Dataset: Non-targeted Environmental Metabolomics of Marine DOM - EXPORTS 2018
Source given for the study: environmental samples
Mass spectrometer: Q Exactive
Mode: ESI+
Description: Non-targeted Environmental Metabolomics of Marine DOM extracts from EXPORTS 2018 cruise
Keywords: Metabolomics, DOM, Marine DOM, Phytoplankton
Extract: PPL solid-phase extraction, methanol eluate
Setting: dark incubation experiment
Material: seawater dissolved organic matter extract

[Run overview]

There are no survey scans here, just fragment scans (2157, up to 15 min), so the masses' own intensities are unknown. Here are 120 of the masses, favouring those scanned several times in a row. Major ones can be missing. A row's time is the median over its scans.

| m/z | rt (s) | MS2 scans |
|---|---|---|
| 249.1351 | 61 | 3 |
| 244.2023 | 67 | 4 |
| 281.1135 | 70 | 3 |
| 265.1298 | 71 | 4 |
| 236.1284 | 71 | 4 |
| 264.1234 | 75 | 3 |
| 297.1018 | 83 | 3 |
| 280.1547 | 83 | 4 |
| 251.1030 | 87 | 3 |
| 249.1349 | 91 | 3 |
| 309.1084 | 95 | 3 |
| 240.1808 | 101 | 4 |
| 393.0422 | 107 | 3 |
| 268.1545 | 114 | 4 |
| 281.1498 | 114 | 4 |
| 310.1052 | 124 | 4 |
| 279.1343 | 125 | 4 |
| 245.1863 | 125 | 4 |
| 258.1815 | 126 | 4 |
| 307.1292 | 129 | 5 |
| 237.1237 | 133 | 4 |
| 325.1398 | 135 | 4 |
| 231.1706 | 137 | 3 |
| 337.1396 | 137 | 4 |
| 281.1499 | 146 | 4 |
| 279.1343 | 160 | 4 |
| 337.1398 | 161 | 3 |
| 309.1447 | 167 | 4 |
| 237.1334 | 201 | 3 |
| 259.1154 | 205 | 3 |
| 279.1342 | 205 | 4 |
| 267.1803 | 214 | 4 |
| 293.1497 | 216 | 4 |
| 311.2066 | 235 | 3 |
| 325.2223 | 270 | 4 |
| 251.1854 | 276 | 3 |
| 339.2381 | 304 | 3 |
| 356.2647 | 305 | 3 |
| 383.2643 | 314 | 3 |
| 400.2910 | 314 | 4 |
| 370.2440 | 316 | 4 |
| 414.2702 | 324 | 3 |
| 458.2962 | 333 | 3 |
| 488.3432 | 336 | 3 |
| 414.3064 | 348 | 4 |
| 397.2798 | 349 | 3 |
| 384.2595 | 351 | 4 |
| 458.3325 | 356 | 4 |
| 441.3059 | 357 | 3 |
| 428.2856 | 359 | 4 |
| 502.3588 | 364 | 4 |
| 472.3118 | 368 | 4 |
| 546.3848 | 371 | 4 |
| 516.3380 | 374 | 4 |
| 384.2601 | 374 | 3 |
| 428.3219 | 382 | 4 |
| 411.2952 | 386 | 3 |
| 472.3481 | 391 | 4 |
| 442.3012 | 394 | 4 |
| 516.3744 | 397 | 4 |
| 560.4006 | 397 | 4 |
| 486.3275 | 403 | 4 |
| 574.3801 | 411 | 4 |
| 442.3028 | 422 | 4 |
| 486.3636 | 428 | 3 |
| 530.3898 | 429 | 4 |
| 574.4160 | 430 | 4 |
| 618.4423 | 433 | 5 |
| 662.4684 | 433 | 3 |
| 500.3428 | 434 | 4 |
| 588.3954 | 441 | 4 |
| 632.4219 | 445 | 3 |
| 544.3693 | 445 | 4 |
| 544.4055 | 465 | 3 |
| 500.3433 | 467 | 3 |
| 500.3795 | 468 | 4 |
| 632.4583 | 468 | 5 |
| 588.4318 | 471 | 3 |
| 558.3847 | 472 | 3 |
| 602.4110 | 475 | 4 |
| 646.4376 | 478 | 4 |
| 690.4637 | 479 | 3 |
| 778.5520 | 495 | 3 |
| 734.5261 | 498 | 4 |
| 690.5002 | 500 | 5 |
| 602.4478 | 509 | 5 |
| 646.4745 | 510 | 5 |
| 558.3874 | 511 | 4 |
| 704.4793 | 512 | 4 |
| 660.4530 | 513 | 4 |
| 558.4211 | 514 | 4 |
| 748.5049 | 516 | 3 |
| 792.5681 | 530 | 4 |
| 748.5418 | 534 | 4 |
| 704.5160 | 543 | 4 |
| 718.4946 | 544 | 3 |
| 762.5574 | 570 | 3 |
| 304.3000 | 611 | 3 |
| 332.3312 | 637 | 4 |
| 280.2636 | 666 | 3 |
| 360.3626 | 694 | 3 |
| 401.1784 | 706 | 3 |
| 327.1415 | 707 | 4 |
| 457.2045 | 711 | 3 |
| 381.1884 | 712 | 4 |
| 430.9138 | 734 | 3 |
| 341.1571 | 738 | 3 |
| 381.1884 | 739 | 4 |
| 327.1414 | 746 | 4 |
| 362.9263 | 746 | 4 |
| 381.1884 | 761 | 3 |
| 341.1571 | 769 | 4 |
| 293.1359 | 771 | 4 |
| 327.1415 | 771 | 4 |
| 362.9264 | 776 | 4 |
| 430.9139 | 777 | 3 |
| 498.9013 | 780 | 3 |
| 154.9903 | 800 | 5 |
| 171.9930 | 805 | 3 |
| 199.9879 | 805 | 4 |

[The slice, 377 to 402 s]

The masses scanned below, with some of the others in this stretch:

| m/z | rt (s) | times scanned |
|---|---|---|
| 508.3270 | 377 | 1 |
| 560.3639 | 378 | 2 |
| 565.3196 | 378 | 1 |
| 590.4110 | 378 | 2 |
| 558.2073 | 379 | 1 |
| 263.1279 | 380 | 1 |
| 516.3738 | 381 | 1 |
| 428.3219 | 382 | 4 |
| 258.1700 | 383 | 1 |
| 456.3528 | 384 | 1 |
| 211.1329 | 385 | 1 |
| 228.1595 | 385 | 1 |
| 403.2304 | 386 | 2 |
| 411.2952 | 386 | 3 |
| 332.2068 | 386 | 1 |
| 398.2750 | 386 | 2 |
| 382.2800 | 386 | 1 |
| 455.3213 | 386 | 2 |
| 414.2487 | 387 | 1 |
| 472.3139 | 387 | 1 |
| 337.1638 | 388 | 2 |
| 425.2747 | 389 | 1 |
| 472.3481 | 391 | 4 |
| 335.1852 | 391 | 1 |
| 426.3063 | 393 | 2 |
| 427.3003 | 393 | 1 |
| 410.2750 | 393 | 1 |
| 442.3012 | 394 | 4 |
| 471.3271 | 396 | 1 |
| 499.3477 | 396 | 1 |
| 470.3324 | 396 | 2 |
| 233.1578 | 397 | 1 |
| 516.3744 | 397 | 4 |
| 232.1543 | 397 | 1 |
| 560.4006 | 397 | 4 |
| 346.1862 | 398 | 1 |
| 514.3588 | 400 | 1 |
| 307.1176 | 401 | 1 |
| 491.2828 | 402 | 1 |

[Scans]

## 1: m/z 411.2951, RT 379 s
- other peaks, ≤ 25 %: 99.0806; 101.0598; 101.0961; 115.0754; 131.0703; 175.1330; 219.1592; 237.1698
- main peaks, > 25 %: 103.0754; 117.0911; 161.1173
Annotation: Ion C20H43O8+, likely [M+H]+ of C20H42O8; structure open. Estimated probability 0.96.
Candidates for C20H42O8 [M+H]+, with the chance of each: CC(O)COC(C)COC(C)COC(C)COC(C)COC(C)COCCO (in silico) (6%); CC(CO)OCC(C)OCC(C)OCC(C)OCC(C)OCC(C)OCCO (in silico) (5%); CCOCC(O)COC(C)COC(C)COC(C)COC(C)COC(C)CO (3%); other (86%)

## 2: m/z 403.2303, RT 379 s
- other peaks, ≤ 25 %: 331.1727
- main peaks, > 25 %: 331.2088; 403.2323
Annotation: Ion C18H36NaO8+, likely [M+Na]+ of C18H36O8; structure open. Estimated probability 0.95.
Candidates for C18H36O8 [M+Na]+, with the chance of each: CCC(C)COCCOCCOCCOCCOCCOCCC(=O)O (27%); CCCCCOCCOCCOCCOCCOCCOCCC(=O)O (22%); CC(O)COC(C)COC(C)COC(C)COC(C)COCCC(=O)O (5%); other (46%)

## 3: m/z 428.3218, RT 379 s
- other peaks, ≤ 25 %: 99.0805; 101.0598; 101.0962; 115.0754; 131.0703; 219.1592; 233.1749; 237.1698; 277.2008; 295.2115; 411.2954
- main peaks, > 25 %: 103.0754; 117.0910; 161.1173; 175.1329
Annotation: Appears at about the same time as scan 1, and the two masses fit one molecule, C20H42O8, as [M+H]+ there and [M+NH4]+ here. The ion is then C20H46NO8+.

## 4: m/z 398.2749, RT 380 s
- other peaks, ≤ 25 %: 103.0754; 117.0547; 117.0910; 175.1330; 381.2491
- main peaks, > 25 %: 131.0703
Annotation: Elutes with scan 2, and the two masses fit one molecule, C18H36O8, as [M+Na]+ there and [M+NH4]+ here. The ion is then C18H40NO8+.
Candidates for C18H36O8 [M+NH4]+, with the chance of each: CC(O)COC(C)COC(C)COC(C)COC(C)COC(C)C(=O)O (in silico) (14%); CC(O)COC(C)COC(C)COC(C)C(=O)OC(C)COC(C)CO (5%); other (81%)

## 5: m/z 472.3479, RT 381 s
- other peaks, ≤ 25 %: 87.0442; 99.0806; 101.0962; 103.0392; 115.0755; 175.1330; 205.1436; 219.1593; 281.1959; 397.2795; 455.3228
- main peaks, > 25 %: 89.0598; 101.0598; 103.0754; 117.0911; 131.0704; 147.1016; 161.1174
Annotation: Ion C22H50NO9+, likely [M+NH4]+ of C22H46O9; structure open. Estimated probability 0.94. Likely class: Organooxygen compounds.

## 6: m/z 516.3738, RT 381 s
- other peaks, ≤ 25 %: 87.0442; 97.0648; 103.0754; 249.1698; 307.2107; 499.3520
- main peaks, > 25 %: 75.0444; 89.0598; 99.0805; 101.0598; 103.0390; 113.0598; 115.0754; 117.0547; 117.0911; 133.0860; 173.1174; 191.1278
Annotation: Ion C24H54NO10+, likely [M+NH4]+ of C24H50O10; structure open. Estimated probability 0.92.

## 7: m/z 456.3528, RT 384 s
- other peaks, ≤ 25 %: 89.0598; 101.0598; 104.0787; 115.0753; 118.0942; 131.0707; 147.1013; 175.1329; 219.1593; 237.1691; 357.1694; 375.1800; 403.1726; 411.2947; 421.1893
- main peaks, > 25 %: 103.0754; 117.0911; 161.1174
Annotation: Neutral losses: C2H7N to 411.2947. Small ions: 161.1174 C8H17O3+, 117.0911 C6H13O2+, 115.0753 C6H11O2+, 103.0754 C5H11O2+, 101.0598 C5H9O2+. No confident formula. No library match.

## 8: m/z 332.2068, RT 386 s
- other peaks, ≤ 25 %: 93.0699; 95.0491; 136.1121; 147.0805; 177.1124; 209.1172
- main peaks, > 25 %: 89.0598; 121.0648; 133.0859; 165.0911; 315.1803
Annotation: Neutral losses: NH3 to 315.1803. Likely 2-[2-[2-[2-(2-phenoxyethoxy)ethoxy]ethoxy]ethoxy]ethanol, OCCOCCOCCOCCOCCOc1ccccc1 (C16H26O6, [M+NH4]+). Estimated probability 0.76.
Candidates for C16H26O6 [M+NH4]+, with the chance of each: 2-[2-[2-[2-(2-phenoxyethoxy)ethoxy]ethoxy]ethoxy]ethanol, OCCOCCOCCOCCOCCOc1ccccc1 (76%); other (24%)

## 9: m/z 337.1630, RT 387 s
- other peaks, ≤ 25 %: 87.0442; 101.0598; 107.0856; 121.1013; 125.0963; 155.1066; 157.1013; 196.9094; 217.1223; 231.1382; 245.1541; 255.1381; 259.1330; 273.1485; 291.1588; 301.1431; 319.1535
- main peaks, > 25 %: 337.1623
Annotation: Neutral losses: H2O to 319.1535, 2 H2O to 301.1431, CH2O2 to 291.1588. Small ions: 157.1013 C12H13+, 121.1013 C9H13+, 107.0856 C8H11+, 101.0598 C5H9O2+, 87.0442 C4H7O2+. No confident formula. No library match.

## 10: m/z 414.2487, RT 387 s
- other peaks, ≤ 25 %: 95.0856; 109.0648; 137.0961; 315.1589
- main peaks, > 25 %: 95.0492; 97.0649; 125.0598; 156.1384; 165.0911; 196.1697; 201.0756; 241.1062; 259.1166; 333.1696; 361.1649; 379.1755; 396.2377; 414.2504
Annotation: Neutral losses: H2O to 396.2377. Tentative composition C21H36NO7+. Estimated probability 0.72.

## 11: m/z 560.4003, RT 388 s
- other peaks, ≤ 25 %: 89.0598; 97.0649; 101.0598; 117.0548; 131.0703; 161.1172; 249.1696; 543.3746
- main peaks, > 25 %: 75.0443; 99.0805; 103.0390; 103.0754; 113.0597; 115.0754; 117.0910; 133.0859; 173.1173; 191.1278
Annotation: Neutral losses: NH3 to 543.3746. Tentative composition C26H58NO11+. Estimated probability 0.56.

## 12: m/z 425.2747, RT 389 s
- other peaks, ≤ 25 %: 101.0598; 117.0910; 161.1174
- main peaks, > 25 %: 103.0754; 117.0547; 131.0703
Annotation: Ion C20H41O9+, likely [M+H]+ of C20H40O9; structure open. Estimated probability 0.85.

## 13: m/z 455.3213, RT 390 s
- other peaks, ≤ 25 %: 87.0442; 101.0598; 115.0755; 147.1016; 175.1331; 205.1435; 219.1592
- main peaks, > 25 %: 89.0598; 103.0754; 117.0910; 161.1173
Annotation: Elutes with scan 5, and the two masses fit one molecule, C22H46O9, as [M+NH4]+ there and [M+H]+ here. So this ion is probably C22H47O9+.
Candidates for C22H46O9 [M+H]+, with the chance of each: OCCCOCCCOCCCOCCCOCCCOCCCOCCOCCO (in silico) (6%); CC(CO)OCC(C)OCC(C)OCC(C)OCC(C)OCC(C)OCCOCCO (in silico) (5%); other (89%)

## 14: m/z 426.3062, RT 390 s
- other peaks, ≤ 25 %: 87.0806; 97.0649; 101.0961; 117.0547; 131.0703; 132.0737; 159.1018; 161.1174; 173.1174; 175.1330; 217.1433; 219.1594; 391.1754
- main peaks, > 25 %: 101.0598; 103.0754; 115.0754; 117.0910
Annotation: Ion C20H44NO8+, likely [M+NH4]+ of C20H40O8; structure open. Estimated probability 0.76.

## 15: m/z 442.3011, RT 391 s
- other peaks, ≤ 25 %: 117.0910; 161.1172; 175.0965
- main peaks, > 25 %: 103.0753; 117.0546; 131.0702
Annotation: Elutes with scan 12, and together they fit one molecule, C20H40O9, as [M+H]+ there and [M+NH4]+ here. So this ion is probably C20H44NO9+.

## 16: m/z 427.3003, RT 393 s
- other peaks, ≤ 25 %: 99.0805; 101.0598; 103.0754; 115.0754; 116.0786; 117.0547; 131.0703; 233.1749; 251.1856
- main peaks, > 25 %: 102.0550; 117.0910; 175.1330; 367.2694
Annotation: Small ions: 117.0910 C6H13O2+, 115.0754 C6H11O2+, 103.0754 C5H11O2+, 102.0550 C4H8NO2+, 101.0598 C5H9O2+. No confident formula. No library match.

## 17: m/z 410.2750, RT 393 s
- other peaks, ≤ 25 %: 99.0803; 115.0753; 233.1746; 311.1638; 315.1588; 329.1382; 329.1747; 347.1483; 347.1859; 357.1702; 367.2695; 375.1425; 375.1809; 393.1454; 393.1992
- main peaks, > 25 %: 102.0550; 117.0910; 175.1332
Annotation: Neutral losses: HNCO to 367.2695. Tentative composition C19H40NO8+. Estimated probability 0.64.

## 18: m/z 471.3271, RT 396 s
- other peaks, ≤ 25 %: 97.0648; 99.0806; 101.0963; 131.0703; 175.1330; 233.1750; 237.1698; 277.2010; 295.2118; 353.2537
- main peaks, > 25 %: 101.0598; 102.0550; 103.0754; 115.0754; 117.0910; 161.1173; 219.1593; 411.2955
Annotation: Small ions: 161.1173 C8H17O3+, 117.0910 C6H13O2+, 103.0754 C5H11O2+, 102.0550 C4H8NO2+, 101.0598 C5H9O2+. Candidate ion formulas, none certain: C21H47N2O9+, score 0.12. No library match.

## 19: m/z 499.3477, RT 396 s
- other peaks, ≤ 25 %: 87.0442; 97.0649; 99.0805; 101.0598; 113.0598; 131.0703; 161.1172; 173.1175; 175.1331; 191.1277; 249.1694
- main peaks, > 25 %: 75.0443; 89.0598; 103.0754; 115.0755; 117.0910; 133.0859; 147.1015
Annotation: Ion C24H51O10+, likely [M+H]+ of C24H50O10; structure open. Estimated probability 0.87.

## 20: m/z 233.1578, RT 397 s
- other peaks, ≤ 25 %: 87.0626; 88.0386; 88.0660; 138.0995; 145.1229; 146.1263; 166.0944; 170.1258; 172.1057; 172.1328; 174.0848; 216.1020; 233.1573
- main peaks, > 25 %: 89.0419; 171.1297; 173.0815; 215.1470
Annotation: Neutral losses: H2O to 215.1470. Composition C11H22NO4+; not identified further. What was isolated is the M+1 isotope of that ion.

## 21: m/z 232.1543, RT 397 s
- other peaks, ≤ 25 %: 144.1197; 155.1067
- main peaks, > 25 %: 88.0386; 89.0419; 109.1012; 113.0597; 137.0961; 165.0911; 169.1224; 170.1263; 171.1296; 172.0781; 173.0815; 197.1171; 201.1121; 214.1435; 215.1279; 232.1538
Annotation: Neutral losses: NH3 to 215.1279, H2O to 214.1435, CH5N to 201.1121, C3H9N to 173.0815. Composition C11H22NO4+; not identified further. Estimated probability 0.99.

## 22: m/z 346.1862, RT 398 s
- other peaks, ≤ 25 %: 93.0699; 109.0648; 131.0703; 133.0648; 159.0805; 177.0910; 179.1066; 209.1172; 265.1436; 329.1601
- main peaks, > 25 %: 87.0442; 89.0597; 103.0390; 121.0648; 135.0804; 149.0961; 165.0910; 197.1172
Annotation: Neutral losses: NH3 to 329.1601. Tentatively O=C(O)COCCOCCOCCOCCOc1ccccc1 or a related isomer (C16H24O7, [M+NH4]+). Estimated probability 0.50.
Candidates for C16H24O7 [M+NH4]+, with the chance of each: O=C(O)COCCOCCOCCOCCOc1ccccc1 (22%); other (78%)

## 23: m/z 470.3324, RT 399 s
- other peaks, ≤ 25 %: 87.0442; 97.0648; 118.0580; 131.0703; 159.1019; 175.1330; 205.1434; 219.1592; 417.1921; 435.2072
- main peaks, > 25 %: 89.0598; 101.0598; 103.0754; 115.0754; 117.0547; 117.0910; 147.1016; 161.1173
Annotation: Small ions: 117.0547 C5H9O3+, 115.0754 C6H11O2+, 103.0754 C5H11O2+, 101.0598 C5H9O2+, 89.0598 C4H9O2+. Candidate ion formulas, none certain: C22H48NO9+, score 0.62. If right, neutral C22H44O9, [M+NH4]+. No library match.

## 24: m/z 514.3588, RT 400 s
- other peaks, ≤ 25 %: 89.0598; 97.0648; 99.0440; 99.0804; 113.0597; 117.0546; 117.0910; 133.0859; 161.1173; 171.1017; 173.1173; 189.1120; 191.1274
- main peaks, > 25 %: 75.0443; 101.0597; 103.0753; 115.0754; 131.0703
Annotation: Ion C24H52NO10+, likely [M+NH4]+ of C24H48O10; structure open. Estimated probability 0.95.

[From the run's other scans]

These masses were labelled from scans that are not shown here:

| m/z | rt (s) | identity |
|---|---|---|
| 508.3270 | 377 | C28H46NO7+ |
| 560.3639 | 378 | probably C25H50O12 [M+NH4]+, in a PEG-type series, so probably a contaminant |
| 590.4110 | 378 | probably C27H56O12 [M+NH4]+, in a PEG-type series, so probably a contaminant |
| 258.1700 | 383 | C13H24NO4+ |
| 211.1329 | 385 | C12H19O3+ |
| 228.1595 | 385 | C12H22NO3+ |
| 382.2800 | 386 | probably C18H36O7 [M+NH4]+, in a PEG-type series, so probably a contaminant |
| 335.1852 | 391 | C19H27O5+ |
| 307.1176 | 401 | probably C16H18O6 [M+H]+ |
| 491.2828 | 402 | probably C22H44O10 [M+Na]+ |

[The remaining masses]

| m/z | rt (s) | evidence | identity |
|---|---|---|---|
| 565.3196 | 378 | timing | probably [M+Na]+ of the molecule that gives 560.3639 (C25H50O12), in a PEG-type series, so probably a contaminant |
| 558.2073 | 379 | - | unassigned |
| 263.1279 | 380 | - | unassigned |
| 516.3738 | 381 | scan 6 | probably C24H50O10 [M+NH4]+, in a PEG-type series, so probably a contaminant |
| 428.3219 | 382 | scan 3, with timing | probably [M+NH4]+ of the molecule that gives 411.2952 (C20H42O8) |
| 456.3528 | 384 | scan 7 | unassigned |
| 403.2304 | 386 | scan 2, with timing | probably [M+Na]+ of the molecule that gives 398.2750 (C18H36O8), in a PEG-type series, so probably a contaminant |
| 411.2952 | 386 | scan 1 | probably C20H42O8 [M+H]+ |
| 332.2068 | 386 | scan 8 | likely 2-[2-[2-[2-(2-phenoxyethoxy)ethoxy]ethoxy]ethoxy]ethanol, C16H26O6 [M+NH4]+, usually a lab contaminant |
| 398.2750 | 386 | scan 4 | probably C18H36O8 [M+NH4]+, in a PEG-type series, so probably a contaminant |
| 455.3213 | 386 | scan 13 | probably C22H46O9 [M+H]+ |
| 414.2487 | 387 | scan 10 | tentatively C21H36NO7+ |
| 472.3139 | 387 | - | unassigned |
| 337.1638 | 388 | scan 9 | unassigned |
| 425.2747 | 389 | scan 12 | probably C20H40O9 [M+H]+ |
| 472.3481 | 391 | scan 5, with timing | probably [M+NH4]+ of the molecule that gives 455.3213 (C22H46O9) |
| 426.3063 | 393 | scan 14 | probably C20H40O8 [M+NH4]+, in a PEG-type series, so probably a contaminant |
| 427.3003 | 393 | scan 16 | unassigned |
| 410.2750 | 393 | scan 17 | tentatively C19H40NO8+ |
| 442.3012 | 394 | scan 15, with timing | probably [M+NH4]+ of the molecule that gives 425.2747 (C20H40O9) |
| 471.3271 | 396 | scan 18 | unassigned |
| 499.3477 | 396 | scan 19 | probably C24H50O10 [M+H]+ |
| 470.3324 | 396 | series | likely an ethoxylated polymer, one of a series 44.026 Da apart in neutral mass |
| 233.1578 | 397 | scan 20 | perhaps an isotope peak of C11H22NO4+ |
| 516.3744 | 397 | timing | probably [M+NH4]+ of the molecule that gives 499.3477 (C24H50O10) |
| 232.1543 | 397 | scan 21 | C11H22NO4+ |
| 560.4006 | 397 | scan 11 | tentatively C26H58NO11+, in a PEG-type series, so probably a contaminant |
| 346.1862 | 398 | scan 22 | tentatively O=C(O)COCCOCCOCCOCCOc1ccccc1 or an isomer, C16H24O7 [M+NH4]+, usually a lab contaminant |
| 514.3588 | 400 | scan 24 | probably C24H48O10 [M+NH4]+, in a PEG-type series, so probably a contaminant |

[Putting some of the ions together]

- At 378 s, 2 masses probably come from one molecule, C25H50O12, in a PEG-type series, so probably a contaminant: 560.3639 [M+NH4]+ and 565.3196 [M+Na]+.
- At 386 s, 2 masses probably come from one molecule, C20H42O8: 411.2952 [M+H]+ and 428.3219 [M+NH4]+.
- At 386 s, 2 masses probably come from one molecule, C18H36O8, in a PEG-type series, so probably a contaminant: 398.2750 [M+NH4]+ and 403.2304 [M+Na]+.
- At 386 s, 2 masses probably come from one molecule, C22H46O9: 455.3213 [M+H]+ and 472.3481 [M+NH4]+.
- At 389 s, 2 masses probably come from one molecule, C20H40O9: 425.2747 [M+H]+ and 442.3012 [M+NH4]+.
- At 396 s, 2 masses probably come from one molecule, C24H50O10: 499.3477 [M+H]+ and 516.3744 [M+NH4]+.